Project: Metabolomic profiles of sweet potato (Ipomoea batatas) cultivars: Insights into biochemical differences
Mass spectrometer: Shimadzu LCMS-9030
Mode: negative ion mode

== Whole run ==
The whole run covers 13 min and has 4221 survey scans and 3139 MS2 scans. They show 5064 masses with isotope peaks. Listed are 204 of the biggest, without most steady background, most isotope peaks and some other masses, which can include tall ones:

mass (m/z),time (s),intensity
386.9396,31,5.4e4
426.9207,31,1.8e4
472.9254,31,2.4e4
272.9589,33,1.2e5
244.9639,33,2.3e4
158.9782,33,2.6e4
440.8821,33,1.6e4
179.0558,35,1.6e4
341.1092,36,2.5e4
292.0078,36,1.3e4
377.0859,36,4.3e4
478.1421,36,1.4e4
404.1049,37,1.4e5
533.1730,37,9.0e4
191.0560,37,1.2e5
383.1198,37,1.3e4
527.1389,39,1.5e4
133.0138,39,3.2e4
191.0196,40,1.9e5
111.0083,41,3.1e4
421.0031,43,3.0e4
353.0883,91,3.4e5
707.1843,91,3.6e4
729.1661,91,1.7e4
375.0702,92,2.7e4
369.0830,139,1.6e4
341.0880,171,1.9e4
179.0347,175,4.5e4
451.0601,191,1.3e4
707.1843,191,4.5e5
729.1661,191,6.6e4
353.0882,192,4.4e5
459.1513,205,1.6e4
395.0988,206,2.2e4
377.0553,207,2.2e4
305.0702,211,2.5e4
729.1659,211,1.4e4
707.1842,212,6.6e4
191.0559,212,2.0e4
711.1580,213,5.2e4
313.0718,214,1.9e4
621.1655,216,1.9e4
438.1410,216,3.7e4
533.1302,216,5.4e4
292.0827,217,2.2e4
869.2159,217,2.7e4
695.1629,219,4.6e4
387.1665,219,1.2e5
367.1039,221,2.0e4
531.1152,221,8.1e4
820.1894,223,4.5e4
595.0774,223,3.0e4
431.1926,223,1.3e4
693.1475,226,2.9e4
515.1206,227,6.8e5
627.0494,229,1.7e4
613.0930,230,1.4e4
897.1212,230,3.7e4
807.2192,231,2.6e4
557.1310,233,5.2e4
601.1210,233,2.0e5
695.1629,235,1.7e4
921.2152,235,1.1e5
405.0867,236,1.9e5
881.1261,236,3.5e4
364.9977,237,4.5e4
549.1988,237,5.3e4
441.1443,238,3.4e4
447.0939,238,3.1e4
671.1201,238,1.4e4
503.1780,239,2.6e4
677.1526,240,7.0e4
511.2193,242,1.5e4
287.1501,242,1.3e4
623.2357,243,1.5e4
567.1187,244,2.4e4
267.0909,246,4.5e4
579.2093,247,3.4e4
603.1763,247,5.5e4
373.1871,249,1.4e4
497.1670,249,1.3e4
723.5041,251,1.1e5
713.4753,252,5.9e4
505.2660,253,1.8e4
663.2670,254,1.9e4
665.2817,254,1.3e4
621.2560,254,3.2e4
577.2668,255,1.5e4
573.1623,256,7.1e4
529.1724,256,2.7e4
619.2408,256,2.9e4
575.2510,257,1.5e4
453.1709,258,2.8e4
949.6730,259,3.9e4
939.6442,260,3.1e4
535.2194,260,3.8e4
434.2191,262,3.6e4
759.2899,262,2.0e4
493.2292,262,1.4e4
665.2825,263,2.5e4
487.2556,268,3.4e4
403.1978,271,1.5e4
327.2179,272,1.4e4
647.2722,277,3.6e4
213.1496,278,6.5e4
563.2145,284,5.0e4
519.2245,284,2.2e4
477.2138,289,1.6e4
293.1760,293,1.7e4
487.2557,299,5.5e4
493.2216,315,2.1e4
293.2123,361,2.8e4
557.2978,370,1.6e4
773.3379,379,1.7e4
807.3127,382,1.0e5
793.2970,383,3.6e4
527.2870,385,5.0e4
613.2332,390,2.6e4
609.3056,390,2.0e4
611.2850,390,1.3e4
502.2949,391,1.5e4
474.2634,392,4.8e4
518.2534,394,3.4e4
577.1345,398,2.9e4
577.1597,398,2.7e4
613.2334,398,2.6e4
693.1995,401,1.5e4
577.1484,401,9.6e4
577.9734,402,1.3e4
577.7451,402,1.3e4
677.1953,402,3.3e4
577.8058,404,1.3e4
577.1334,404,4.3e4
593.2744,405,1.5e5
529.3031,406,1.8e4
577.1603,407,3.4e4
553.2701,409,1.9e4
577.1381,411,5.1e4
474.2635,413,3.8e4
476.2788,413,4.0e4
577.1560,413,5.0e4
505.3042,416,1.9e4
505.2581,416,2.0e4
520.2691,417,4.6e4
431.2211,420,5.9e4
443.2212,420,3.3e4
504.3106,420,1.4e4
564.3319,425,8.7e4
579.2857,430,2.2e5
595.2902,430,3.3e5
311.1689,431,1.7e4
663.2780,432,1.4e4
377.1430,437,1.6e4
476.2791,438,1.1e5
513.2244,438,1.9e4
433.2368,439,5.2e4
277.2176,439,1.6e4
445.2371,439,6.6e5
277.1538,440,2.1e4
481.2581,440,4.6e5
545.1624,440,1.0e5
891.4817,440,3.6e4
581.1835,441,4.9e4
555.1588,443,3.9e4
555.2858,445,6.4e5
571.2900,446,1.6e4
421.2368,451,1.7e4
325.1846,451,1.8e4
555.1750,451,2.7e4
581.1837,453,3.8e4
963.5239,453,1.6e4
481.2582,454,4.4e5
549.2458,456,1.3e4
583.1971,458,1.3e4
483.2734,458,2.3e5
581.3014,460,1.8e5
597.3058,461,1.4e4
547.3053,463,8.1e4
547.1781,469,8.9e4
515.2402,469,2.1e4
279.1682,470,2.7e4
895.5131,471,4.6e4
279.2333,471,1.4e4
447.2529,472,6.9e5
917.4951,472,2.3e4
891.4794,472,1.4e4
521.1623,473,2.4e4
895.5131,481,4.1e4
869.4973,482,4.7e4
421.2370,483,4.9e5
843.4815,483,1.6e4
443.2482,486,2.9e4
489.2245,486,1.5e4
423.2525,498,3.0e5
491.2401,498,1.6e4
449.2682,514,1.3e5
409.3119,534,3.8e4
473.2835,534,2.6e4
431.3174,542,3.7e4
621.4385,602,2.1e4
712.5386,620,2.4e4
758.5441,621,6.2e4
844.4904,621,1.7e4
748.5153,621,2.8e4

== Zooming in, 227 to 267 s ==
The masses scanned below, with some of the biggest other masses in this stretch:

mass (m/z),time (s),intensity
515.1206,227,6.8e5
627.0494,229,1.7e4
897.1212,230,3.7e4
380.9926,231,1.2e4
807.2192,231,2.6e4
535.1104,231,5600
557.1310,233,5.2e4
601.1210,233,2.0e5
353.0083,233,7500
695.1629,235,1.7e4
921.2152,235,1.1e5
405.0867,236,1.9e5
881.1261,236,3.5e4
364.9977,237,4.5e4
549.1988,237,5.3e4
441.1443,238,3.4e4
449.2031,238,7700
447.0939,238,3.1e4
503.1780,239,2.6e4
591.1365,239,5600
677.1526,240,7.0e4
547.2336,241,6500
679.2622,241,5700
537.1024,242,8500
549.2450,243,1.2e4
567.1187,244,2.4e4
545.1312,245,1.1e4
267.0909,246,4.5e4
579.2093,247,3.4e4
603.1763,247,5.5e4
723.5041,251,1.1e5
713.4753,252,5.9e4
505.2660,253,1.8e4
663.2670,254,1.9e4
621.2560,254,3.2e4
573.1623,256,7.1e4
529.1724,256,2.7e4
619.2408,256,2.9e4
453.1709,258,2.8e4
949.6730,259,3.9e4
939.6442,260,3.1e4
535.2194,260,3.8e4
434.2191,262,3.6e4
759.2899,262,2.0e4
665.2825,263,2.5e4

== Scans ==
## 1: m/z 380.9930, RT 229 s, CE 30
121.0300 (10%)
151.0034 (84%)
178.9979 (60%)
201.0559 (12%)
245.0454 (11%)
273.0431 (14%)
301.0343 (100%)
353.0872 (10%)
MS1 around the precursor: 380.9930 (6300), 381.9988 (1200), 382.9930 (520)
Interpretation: The ion is C15H9O10S-. Class: Flavonoids.
Assigned peaks: 121.0300: C7H5O2-; 201.0559: C12H9O3-; 245.0454: C13H9O5-; 301.0343: C15H9O7- (loss of SO3)

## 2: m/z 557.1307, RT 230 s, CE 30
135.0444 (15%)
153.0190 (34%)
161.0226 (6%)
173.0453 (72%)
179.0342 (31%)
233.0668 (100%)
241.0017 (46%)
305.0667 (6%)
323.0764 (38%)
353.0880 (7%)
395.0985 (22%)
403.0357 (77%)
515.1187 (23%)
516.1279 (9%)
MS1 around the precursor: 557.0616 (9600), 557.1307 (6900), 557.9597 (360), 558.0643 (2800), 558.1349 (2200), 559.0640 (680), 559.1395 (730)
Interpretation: C27H25O13-; most likely C27H26O13 as [M-H]-. No structure assigned.
Candidates for C27H26O13 [M-H]-, with the chance of each: CC(=O)OC1CC(O)(C(=O)O)CC(OC(=O)C=Cc2ccc(O)c(O)c2)C1OC(=O)C=Cc1ccc(O)c(O)c1 (in silico) (0.06); CC(=O)OC1C(OC(=O)C=Cc2ccc(O)c(O)c2)CC(O)(C(=O)O)CC1OC(=O)C=Cc1ccc(O)c(O)c1 (in silico) (0.05); something else (0.89)
Assigned peaks: 135.0444: C8H7O2-; 153.0190: C7H5O4-; 173.0453: C7H9O5-; 179.0342: C9H7O4-; 233.0668: C9H13O7-; 305.0667: C15H13O7-; 323.0764: C15H15O8-; 353.0880: C16H17O9-; 395.0985: C18H19O10-; 515.1187: C25H23O12- (loss of C2H2O)

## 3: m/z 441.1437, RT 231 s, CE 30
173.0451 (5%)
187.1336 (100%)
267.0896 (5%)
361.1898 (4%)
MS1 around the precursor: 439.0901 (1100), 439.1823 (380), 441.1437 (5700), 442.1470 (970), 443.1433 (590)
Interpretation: C17H29O11S-; most likely C17H30O11S as [M-H]-. No structure assigned. This scan alone may not settle the call.
Assigned peaks: 173.0451: C7H9O5-; 187.1336: C10H19O3-; 267.0896: C10H19O6S-

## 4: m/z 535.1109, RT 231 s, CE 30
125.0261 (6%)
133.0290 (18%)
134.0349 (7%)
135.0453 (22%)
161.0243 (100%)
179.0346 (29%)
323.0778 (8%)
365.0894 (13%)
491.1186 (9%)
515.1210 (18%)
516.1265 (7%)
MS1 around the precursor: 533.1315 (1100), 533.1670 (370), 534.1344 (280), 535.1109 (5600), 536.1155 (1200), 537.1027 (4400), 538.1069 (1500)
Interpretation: C24H23O14-; most likely C24H24O14 as [M-H]-. No structure assigned. Class: Cinnamic acids and derivatives.
Assigned peaks: 133.0290: C8H5O2-; 135.0453: C8H7O2-; 161.0243: C9H5O3-; 179.0346: C9H7O4-; 323.0778: C15H15O8-; 491.1186: C23H23O12- (loss of CO2)

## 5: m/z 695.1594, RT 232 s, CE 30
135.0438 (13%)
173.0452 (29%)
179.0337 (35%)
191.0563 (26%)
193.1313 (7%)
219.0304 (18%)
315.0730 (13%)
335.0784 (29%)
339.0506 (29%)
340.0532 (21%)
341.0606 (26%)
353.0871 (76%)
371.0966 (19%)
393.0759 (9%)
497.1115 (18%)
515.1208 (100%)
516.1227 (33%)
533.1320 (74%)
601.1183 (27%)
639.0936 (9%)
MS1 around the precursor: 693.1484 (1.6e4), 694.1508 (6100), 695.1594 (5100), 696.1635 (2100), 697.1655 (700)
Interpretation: The ion is C34H31O16-. Class: Organooxygen compounds. This scan alone may not settle the call.
Assigned peaks: 173.0452: C7H9O5-; 179.0337: C9H7O4-; 191.0563: C7H11O6-; 219.0304: C11H7O5-; 315.0730: C13H15O9-; 335.0784: C16H15O8-; 339.0506: C18H11O7-; 353.0871: C16H17O9-; 371.0966: C16H19O10-; 393.0759: C25H13O5-; 515.1208: C25H23O12-; 533.1320: C25H25O13-; 601.1183: C28H25O15- (loss of C6H6O)

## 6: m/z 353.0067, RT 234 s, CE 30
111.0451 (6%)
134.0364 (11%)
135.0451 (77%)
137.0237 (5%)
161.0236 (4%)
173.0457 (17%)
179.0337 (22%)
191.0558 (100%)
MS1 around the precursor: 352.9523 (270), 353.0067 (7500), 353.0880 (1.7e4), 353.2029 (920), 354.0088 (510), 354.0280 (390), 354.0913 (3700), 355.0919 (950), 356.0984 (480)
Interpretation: Low-mass fragments fit 111.0451 C6H7O2-. Formula candidates: C8H11N4O8P2- 0.95. The first would be C8H12N4O8P2 as [M-H]-. The spectrum may be mixed.

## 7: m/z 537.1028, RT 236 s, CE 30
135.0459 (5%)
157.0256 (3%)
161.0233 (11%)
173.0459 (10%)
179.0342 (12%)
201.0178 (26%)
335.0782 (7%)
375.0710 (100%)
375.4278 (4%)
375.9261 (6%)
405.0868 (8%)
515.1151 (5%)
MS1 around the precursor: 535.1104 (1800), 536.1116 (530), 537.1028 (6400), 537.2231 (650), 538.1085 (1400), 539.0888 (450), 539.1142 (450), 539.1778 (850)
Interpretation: Likely 3,4-di-O-caffeoylquinic acid, O=C(C=Cc1ccc(O)c(O)c1)OC1CC(O)(C(=O)O)CC(O)C1OC(=O)C=Cc1ccc(O)c(O)c1 (C25H24O12, [M+Na-2H]-). Class: Organooxygen compounds. This ion alone may not settle the call.
Assigned peaks: 135.0459: C8H7O2- (piece *C=Cc1ccc(O)c(O)c1); 161.0233: C9H5O3- (piece *C(=O)C=Cc1ccc(O)c(O)c1); 173.0459: C7H9O5-; 179.0342: C9H7O4- caffeate; 335.0782: C16H15O8-

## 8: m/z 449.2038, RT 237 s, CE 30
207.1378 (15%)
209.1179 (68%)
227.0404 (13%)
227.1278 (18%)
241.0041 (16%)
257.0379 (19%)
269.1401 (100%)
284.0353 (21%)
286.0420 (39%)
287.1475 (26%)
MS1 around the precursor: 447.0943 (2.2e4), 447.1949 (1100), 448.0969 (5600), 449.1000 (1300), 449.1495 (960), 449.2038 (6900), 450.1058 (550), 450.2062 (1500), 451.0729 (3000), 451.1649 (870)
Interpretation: Ion formula probably C20H33O11-.
Candidates for C20H34O11 [M-H]-, with the chance of each: CC(CC=CCC(C)C(CC(=O)O)OC1OC(CO)C(O)C(O)C1O)C(O)CC(=O)O (0.21); something else (0.79)
Assigned peaks: 207.1378: C13H19O2-; 209.1179: C12H17O3-; 227.0404: C6H11O9-; 227.1278: C12H19O4-; 269.1401: C14H21O5-

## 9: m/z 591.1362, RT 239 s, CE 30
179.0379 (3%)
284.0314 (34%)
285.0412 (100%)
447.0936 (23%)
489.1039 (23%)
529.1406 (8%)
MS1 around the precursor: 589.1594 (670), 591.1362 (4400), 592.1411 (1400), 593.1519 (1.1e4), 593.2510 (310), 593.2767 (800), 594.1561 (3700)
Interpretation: The ion is C27H27O15-. Class: Flavonoids.
Assigned peaks: 284.0314: C15H8O6-•; 285.0412: C15H9O6-; 447.0936: C21H19O11-; 489.1039: C23H21O12-

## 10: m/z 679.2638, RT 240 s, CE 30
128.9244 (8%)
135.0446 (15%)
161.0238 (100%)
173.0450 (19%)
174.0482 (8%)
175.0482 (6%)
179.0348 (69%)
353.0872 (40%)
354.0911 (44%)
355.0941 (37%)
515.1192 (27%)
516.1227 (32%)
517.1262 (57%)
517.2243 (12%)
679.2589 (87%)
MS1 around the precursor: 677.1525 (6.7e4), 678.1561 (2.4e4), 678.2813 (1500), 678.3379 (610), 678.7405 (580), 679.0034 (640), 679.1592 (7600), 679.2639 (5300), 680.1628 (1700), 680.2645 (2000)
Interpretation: Formula candidates: C34H39N4O11- 0.08. The spectrum may be mixed.

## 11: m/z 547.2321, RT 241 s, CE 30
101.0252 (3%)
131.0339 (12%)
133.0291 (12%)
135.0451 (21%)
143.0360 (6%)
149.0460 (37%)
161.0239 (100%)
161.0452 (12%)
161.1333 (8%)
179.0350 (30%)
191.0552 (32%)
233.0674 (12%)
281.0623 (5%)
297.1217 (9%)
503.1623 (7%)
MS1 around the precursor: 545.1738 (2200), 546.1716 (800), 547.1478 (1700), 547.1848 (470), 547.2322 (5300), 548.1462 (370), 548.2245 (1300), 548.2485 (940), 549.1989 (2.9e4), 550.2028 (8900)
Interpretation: Low-mass fragments fit 161.1333 C12H17-. Formula candidates: C27H35N2O10- 0.11.

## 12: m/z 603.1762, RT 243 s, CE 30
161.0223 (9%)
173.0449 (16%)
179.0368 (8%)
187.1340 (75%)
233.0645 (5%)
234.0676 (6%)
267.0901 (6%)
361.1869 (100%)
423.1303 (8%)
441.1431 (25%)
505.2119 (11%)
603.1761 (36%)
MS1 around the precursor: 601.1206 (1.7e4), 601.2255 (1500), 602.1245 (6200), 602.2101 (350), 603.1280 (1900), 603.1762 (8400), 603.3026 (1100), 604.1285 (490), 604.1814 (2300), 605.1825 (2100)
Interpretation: C26H35O14S-; most likely C26H36O14S as [M-H]-. No structure assigned.
Assigned peaks: 173.0449: C7H9O5-; 187.1340: C10H19O3-; 233.0645: C13H13O2S-; 267.0901: C10H19O6S-; 361.1869: C17H29O8-; 441.1431: C17H29O11S-; 603.1761: C26H35O14S- precursor

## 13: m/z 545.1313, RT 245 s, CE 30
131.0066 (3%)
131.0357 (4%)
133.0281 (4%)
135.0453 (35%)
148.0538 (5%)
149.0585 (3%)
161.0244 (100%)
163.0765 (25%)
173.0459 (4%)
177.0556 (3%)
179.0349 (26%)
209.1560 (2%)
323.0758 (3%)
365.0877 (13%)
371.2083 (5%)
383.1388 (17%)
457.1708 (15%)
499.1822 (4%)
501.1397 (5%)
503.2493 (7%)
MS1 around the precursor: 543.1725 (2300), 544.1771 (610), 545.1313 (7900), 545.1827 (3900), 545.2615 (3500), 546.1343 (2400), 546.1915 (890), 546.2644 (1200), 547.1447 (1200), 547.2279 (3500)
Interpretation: The ion is C26H25O13-.
Assigned peaks: 135.0453: C8H7O2-; 161.0244: C9H5O3-; 163.0765: C10H11O2-; 179.0349: C9H7O4-; 365.0877: C17H17O9-; 501.1397: C25H25O11- (loss of CO2)

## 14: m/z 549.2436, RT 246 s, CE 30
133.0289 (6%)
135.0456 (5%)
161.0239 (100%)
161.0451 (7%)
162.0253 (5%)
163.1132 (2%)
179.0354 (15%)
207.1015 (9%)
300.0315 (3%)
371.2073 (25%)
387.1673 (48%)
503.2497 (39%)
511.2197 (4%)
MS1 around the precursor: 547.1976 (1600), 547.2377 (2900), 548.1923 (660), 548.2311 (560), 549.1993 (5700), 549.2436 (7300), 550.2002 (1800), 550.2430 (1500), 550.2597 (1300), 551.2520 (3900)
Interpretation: Formula candidates: C29H36F3N2O3S- 0.31.

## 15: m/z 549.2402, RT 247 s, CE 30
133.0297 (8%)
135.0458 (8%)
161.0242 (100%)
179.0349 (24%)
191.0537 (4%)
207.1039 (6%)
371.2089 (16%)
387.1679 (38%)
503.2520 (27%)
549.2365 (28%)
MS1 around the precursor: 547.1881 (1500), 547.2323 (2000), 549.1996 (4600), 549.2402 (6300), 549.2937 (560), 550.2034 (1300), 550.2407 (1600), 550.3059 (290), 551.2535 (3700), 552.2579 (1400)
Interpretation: Formula candidates: C32H35F2N2O2S- 0.47.

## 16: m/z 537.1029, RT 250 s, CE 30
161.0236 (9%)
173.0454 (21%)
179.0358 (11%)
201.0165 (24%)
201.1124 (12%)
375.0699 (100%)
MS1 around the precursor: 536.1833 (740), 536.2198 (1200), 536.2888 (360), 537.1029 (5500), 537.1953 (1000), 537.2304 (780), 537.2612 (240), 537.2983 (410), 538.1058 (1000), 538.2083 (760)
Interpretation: Likely 3,4-di-O-caffeoylquinic acid, O=C(C=Cc1ccc(O)c(O)c1)OC1CC(O)(C(=O)O)CC(O)C1OC(=O)C=Cc1ccc(O)c(O)c1 (C25H24O12, [M+Na-2H]-). Class: Organooxygen compounds. This ion alone may not settle the call.
Assigned peaks: 161.0236: C9H5O3- (piece *C(=O)C=Cc1ccc(O)c(O)c1); 173.0454: C7H9O5-; 201.0165: C9H6NaO4-

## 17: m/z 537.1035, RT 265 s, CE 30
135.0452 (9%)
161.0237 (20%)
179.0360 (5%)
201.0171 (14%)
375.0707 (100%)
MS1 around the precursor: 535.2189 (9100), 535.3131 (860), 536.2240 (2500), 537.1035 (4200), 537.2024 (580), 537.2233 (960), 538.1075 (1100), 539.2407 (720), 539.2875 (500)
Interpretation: Likely 3,4-di-O-caffeoylquinic acid, O=C(C=Cc1ccc(O)c(O)c1)OC1CC(O)(C(=O)O)CC(O)C1OC(=O)C=Cc1ccc(O)c(O)c1 (C25H24O12, [M+Na-2H]-). Class: Organooxygen compounds. This ion alone may not settle the call.
Assigned peaks: 135.0452: C8H7O2- (piece *C=Cc1ccc(O)c(O)c1); 161.0237: C9H5O3- (piece *C(=O)C=Cc1ccc(O)c(O)c1); 201.0171: C9H6NaO4-

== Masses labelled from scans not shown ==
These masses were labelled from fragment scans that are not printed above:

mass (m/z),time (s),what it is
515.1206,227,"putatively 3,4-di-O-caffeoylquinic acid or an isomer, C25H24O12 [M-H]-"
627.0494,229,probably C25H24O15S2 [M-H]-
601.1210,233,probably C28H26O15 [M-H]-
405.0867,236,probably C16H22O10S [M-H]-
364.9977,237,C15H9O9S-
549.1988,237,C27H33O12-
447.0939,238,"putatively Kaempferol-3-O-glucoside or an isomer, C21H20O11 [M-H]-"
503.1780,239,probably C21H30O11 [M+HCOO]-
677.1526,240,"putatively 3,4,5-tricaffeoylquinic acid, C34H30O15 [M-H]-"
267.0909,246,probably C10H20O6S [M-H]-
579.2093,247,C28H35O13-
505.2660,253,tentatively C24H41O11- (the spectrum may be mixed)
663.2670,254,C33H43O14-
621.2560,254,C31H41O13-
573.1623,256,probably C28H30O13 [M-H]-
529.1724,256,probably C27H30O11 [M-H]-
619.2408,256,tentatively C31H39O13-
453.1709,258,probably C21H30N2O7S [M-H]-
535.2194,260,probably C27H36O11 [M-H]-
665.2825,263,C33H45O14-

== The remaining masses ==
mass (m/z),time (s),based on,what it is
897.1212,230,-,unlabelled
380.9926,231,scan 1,C15H9O10S-
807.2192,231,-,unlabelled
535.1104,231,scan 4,probably C24H24O14 [M-H]-
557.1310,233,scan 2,probably C27H26O13 [M-H]-
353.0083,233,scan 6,unlabelled
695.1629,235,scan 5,probably C34H31O16-
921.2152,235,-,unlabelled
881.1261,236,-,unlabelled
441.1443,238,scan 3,probably C17H30O11S [M-H]-
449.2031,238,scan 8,tentatively C20H33O11-
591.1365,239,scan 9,C27H27O15-
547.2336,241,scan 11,unlabelled
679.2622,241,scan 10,unlabelled
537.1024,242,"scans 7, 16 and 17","likely 3,4-di-O-caffeoylquinic acid, C25H24O12 [M+Na-2H]-"
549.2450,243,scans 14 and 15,unlabelled
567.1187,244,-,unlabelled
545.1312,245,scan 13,C26H25O13-
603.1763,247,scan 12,probably C26H36O14S [M-H]-
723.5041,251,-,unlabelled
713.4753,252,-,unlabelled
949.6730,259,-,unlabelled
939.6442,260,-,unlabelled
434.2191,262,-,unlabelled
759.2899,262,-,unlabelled